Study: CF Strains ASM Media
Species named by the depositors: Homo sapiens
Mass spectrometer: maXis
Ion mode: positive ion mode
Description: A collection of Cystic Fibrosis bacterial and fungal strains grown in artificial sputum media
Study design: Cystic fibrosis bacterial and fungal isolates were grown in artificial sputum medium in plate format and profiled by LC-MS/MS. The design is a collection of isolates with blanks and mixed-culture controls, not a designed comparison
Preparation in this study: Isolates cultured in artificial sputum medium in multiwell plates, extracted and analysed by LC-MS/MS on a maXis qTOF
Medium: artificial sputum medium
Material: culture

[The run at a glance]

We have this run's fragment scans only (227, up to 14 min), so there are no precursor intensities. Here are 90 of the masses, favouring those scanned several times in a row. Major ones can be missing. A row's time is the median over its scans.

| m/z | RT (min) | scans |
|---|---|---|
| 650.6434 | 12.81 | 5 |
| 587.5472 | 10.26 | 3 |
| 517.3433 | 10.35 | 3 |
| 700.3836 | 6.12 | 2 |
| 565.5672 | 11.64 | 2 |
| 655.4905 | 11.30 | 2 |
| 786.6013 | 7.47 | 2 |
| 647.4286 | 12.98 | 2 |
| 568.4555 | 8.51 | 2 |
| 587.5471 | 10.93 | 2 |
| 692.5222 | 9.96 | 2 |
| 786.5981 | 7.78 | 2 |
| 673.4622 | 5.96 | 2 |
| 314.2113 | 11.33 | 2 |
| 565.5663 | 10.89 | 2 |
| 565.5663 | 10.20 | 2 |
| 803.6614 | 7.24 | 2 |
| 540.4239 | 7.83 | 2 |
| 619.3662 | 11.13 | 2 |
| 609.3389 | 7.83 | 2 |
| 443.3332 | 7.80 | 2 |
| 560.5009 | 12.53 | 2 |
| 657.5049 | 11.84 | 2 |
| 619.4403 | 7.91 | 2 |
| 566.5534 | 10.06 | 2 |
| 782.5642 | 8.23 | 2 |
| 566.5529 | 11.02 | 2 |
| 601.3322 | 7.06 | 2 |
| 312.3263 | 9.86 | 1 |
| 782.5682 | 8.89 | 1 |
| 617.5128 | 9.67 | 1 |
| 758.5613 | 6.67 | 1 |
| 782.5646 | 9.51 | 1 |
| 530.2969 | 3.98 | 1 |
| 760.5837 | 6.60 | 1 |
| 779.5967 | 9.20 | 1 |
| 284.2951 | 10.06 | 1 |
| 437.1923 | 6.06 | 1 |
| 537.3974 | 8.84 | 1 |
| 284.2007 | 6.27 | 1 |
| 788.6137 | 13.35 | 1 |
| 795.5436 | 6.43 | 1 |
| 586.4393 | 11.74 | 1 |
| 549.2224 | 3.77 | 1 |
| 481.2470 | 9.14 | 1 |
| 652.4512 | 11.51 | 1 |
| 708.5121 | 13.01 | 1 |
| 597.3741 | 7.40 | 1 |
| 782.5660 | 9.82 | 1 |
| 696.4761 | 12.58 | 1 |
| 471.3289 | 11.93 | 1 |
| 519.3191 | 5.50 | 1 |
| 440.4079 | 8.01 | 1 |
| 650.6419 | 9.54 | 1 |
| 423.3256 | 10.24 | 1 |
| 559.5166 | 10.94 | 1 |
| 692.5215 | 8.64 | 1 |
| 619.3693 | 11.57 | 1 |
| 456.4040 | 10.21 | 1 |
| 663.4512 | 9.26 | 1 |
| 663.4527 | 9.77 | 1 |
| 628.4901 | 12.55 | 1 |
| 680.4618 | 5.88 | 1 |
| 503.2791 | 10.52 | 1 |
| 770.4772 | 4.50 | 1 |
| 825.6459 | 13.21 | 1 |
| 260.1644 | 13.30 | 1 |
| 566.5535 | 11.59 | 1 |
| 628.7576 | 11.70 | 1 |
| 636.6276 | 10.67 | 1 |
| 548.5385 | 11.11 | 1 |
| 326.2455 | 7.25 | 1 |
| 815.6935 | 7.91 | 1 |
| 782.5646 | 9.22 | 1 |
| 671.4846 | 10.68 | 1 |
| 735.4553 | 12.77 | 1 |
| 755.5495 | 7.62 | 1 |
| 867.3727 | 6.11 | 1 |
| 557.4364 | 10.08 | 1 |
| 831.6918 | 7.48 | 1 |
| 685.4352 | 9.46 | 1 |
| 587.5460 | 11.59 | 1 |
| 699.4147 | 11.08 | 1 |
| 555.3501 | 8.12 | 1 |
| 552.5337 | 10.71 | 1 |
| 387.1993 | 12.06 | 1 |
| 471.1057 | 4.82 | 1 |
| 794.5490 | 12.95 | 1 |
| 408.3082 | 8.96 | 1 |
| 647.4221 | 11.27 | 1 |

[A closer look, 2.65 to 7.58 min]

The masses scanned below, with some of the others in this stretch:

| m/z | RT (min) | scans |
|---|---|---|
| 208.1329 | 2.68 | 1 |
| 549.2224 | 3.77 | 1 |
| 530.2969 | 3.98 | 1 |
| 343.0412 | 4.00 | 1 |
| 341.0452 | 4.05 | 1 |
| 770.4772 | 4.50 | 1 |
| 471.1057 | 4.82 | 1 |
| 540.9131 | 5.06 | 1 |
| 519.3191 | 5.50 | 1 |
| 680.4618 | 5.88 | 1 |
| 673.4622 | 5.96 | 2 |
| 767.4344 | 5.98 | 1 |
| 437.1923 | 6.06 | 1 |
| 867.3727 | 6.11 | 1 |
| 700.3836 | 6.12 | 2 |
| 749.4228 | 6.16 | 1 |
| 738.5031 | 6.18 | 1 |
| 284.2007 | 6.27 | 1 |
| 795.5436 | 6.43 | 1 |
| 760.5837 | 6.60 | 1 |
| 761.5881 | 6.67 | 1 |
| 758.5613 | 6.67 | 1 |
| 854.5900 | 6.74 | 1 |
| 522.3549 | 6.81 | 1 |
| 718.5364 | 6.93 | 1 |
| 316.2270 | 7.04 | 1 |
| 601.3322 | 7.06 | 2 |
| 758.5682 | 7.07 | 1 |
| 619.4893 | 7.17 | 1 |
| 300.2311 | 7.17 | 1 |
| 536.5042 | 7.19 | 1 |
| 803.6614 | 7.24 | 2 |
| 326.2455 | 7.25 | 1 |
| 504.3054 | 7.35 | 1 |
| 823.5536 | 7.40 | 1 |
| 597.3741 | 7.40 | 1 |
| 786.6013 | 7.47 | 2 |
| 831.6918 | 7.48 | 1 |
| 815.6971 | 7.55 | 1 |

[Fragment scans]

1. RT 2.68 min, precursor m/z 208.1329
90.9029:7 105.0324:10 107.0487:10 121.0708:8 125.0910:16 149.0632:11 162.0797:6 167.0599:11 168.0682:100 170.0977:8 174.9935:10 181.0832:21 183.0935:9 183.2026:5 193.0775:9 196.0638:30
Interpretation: Tentative composition C12H18NO2+. This scan alone may not settle the call. Much of the strong signal is not assigned to this ion.

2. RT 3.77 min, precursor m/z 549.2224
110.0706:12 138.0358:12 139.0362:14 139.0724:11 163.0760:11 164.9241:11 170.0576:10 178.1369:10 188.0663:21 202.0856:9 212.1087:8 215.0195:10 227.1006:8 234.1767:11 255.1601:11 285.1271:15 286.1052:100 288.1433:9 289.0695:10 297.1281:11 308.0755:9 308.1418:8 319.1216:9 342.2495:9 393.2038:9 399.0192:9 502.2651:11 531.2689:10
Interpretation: Tentative composition C28H34N2NaO8+. Another ion of the same compound would help confirm this. (p = 0.63).
Fragment ions: 308.1418: C21H19NNa+; 255.1601: C14H23O4+; 227.1006: C8H16N2NaO4+; 215.0195: C8H7O7+; 212.1087: C14H14NO+; 170.0576: C9H9NNaO+; 163.0760: C10H11O2+

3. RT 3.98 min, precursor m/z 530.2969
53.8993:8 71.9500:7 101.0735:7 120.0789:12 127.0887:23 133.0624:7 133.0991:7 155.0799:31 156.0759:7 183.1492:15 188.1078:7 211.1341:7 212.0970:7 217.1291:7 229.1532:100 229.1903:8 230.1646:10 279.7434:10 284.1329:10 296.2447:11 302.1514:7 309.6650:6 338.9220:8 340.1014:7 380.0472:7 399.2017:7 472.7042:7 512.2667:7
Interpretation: Tentative composition C27H40N5O6+. This scan alone may not settle the call. (p = 0.81).
Possible structures for C27H39N5O6 [M+H]+ (probability): CCC(C)C(NC(=O)C1CCCN1C(=O)C(Cc1ccccc1)NC(=O)C1CCCN1C(=O)CN)C(=O)O, p=0.13; CC(C)CC(NC(=O)C1CCCN1C(=O)C(Cc1ccccc1)NC(=O)C1CCCN1C(=O)CN)C(=O)O, p=0.08; CC=C(NC(=O)C(C)N)C(=O)NC(Cc1ccccc1)C(=O)N1CCCC1C(=O)NC(CC(C)C)C(=O)O (in silico), p=0.03; other, p=0.76
Fragment ions: 399.2017: C21H27N4O4+; 296.2447: C15H30N5O+; 230.1646: C14H20N3+; 229.1903: C12H25N2O2+; 217.1291: C8H17N4O3+; 211.1341: C12H19O3+; 188.1078: C12H14NO+; 183.1492: C10H19N2O+; 156.0759: C6H10N3O2+

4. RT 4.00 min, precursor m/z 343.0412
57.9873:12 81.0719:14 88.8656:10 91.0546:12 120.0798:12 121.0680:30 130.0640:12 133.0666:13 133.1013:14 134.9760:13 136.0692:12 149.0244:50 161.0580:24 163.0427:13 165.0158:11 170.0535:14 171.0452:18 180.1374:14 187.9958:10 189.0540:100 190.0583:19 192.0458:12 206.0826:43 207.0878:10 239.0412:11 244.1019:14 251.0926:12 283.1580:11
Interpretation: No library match. No confident formula. By mass alone: 133.1013 C10H13+, 91.0546 C7H7+.

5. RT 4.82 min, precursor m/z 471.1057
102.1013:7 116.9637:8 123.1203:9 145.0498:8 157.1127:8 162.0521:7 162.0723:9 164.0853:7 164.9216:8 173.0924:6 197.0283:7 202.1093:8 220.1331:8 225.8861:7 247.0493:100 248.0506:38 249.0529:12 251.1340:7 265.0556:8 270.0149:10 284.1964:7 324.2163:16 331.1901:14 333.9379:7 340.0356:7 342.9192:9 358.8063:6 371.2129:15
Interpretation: Ion formula C26H16N4NaO4+; adduct and structure open. This scan alone may not settle the call. (p = 0.94)

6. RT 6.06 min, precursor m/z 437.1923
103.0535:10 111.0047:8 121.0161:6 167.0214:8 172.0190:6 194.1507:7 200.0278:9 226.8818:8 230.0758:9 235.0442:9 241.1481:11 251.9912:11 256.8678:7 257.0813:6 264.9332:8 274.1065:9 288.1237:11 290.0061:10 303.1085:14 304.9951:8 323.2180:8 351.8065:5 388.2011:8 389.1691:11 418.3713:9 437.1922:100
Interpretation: Tentative composition C24H30NaO6+. This scan alone may not settle the call.

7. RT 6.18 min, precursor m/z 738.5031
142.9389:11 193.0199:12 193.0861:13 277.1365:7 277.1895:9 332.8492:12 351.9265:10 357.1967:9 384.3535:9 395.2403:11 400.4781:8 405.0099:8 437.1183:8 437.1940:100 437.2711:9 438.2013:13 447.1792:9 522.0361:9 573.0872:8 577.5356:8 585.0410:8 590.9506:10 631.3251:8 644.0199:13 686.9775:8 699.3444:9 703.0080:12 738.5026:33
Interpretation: Tentative composition C41H73NO8P+.
Fragment ions: 738.5026: C41H73NO8P+ (precursor); 438.2013: C22H33NO6P+; 193.0861: C11H13O3+

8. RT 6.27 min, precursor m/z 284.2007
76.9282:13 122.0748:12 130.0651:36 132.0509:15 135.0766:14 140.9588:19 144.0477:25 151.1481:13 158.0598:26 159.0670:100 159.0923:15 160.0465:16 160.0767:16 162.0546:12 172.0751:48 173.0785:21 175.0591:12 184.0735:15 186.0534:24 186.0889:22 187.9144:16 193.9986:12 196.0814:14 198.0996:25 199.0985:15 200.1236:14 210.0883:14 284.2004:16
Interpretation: Likely formula C19H25NO ([M+H]+, ion C19H26NO+). Much of the strong signal is not assigned to this ion.

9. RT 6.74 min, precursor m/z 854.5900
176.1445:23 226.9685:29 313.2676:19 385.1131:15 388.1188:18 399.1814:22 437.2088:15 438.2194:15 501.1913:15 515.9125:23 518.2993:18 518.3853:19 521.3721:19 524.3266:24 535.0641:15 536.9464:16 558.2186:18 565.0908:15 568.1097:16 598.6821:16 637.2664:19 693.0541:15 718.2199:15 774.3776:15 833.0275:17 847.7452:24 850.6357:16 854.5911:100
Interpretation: Tentative composition C45H86NNaO10P+. Another ion of the same compound would help confirm this.

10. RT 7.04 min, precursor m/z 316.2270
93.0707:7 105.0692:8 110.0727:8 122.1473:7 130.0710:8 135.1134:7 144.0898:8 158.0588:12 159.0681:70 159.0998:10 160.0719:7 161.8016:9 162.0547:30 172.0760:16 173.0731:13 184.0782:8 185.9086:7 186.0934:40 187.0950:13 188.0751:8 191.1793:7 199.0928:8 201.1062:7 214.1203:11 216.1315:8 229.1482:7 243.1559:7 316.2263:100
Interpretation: Likely formula C20H29NO2 ([M+H]+, ion C20H30NO2+).

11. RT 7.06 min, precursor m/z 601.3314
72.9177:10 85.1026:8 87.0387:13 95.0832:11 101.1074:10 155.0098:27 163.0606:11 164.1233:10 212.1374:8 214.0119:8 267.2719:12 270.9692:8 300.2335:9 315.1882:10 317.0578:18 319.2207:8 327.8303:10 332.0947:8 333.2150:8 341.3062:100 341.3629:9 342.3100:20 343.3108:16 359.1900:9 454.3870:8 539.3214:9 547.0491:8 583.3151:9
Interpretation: Tentatively the lipid LPI 18:0 (C27H53O12P, [M+H]+). (p = 0.57).
Fragment ions: 341.3062: C21H41O3+; 163.0606: C6H11O5+; 155.0098: C3H8O5P+; 85.1026: C6H13+

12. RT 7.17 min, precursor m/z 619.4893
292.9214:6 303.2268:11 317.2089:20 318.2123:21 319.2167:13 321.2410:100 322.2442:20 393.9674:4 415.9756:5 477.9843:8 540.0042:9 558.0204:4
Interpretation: Ion formula C36H68NaO6+; adduct and structure open. (p = 0.93)

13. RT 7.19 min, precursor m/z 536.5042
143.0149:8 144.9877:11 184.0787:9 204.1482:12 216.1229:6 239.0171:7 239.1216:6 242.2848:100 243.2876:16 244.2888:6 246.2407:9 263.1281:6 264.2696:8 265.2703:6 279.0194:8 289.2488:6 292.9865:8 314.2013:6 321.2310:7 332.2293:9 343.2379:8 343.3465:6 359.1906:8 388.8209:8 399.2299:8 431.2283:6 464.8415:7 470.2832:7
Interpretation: Tentatively the lipid Cer 34:1;O3 (C34H67NO4, [M+H-H2O]+). (p = 0.57).
Fragment ions: 264.2696: C18H34N+; 246.2407: C14H32NO2+; 242.2848: C16H36N+

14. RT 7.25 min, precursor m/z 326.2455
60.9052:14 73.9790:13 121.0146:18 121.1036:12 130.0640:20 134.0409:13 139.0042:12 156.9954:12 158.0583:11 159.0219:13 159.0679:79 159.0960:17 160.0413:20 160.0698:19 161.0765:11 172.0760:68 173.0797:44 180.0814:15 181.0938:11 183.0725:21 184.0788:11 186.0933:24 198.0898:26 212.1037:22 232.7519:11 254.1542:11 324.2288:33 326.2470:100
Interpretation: Ion formula C22H32NO+; adduct and structure open. This scan alone may not settle the call. Much of the strong signal is not assigned to this ion.

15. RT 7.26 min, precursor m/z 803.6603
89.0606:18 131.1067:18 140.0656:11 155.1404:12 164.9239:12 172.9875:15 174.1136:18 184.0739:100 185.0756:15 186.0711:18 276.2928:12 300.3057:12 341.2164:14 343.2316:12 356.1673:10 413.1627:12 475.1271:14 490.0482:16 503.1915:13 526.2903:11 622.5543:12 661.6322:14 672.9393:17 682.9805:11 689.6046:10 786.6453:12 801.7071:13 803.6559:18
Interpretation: Tentative composition C45H92N2O7P+.
Fragment ions: 803.6559: C45H92N2O7P+ (precursor); 661.6322: C39H86N2O3P+; 184.0739: C5H15NO4P+; 174.1136: C8H16NO3+; 131.1067: C7H15O2+

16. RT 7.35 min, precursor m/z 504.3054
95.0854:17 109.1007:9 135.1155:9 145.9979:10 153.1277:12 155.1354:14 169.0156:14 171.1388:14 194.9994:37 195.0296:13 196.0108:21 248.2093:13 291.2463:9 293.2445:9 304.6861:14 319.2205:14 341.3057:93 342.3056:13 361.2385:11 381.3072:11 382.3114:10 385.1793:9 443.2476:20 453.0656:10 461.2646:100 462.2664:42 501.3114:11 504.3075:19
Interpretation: Probably LPE 18:0, C23H48NO7P, as [M+Na]+. (p = 0.81).
Fragment ions: 504.3075: C23H48NNaO7P+ (precursor); 461.2646: C21H43NaO7P+; 382.3114: C19H45NO4P+; 361.2385: C22H33O4+; 341.3057: C21H41O3+; 293.2445: C17H34NaO2+; 171.1388: C10H19O2+; 153.1277: C10H17O+; 145.9979: C2H6NNaO3P+; 109.1007: C8H13+; 95.0854: C7H11+

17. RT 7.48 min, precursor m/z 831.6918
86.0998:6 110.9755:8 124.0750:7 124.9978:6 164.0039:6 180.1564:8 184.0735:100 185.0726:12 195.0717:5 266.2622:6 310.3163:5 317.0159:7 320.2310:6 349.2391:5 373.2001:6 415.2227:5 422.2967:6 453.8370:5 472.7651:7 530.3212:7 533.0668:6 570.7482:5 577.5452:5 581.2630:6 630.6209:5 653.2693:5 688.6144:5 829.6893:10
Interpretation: Tentative composition C47H96N2O7P+. (p = 0.61).
Fragment ions: 630.6209: C42H80NO2+; 184.0735: C5H15NO4P+; 124.9978: C4HN2O3+; 124.0750: C7H10NO+

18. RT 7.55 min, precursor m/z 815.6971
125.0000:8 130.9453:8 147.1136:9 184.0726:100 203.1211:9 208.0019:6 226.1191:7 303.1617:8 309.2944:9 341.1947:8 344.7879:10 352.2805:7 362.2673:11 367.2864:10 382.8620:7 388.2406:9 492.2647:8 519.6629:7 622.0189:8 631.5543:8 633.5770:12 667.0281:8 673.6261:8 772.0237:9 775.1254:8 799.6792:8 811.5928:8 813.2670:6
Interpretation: Fragments are those of a sphingomyelin. Mass fits SM 42:1;O2, C47H95N2O6P, as [M+H]+. Only the total of carbons and double bonds is known.
Fragment ions: 673.6261: C41H86O4P+; 631.5543: C36H76N2O4P+; 362.2673: C22H36NO3+; 226.1191: C8H21NO4P+; 184.0726: C5H15NO4P+; 147.1136: C6H15N2O2+; 125.0000: C2H6O4P+

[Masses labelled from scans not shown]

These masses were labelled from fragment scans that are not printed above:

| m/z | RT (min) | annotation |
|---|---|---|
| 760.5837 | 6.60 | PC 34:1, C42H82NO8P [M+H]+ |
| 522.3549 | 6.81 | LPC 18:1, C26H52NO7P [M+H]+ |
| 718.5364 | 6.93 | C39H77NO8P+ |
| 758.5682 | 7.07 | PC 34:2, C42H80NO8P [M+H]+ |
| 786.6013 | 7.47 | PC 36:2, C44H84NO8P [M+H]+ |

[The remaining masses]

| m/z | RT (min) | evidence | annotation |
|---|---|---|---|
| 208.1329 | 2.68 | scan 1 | tentatively C12H18NO2+ (the spectrum may be mixed) |
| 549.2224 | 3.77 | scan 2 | tentatively C28H34N2NaO8+ |
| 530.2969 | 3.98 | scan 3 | tentatively C27H40N5O6+ |
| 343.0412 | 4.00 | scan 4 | unlabelled |
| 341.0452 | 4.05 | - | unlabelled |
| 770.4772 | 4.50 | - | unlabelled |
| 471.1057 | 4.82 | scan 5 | probably C26H16N4NaO4+ |
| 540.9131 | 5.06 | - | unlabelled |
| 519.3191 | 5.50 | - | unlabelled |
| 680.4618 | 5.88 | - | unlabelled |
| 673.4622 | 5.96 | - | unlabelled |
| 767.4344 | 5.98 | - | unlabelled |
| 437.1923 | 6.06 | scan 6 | tentatively C24H30NaO6+ |
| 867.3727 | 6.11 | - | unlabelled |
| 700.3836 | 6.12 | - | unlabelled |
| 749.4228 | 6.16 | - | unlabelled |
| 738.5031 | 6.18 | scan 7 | tentatively C41H73NO8P+ |
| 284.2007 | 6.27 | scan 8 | probably C19H25NO [M+H]+ (the spectrum may be mixed) |
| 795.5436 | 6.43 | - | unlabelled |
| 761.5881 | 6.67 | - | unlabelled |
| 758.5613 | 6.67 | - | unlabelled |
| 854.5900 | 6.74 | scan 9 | tentatively C45H86NNaO10P+ |
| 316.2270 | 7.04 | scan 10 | probably C20H29NO2 [M+H]+ |
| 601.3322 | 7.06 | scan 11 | tentatively LPI 18:0, C27H53O12P [M+H]+ |
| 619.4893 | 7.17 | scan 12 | C36H68NaO6+ |
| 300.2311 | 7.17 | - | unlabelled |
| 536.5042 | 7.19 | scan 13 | tentatively Cer 34:1;O3, C34H67NO4 [M+H-H2O]+ |
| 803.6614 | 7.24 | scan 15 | tentatively C45H92N2O7P+ |
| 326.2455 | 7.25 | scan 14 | probably C22H32NO+ (the spectrum may be mixed) |
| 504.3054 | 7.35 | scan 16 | likely LPE 18:0, C23H48NO7P [M+Na]+ |
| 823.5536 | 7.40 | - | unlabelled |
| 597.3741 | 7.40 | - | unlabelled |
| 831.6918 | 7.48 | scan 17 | tentatively C47H96N2O7P+ |
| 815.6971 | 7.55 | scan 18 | SM 42:1;O2, C47H95N2O6P [M+H]+ |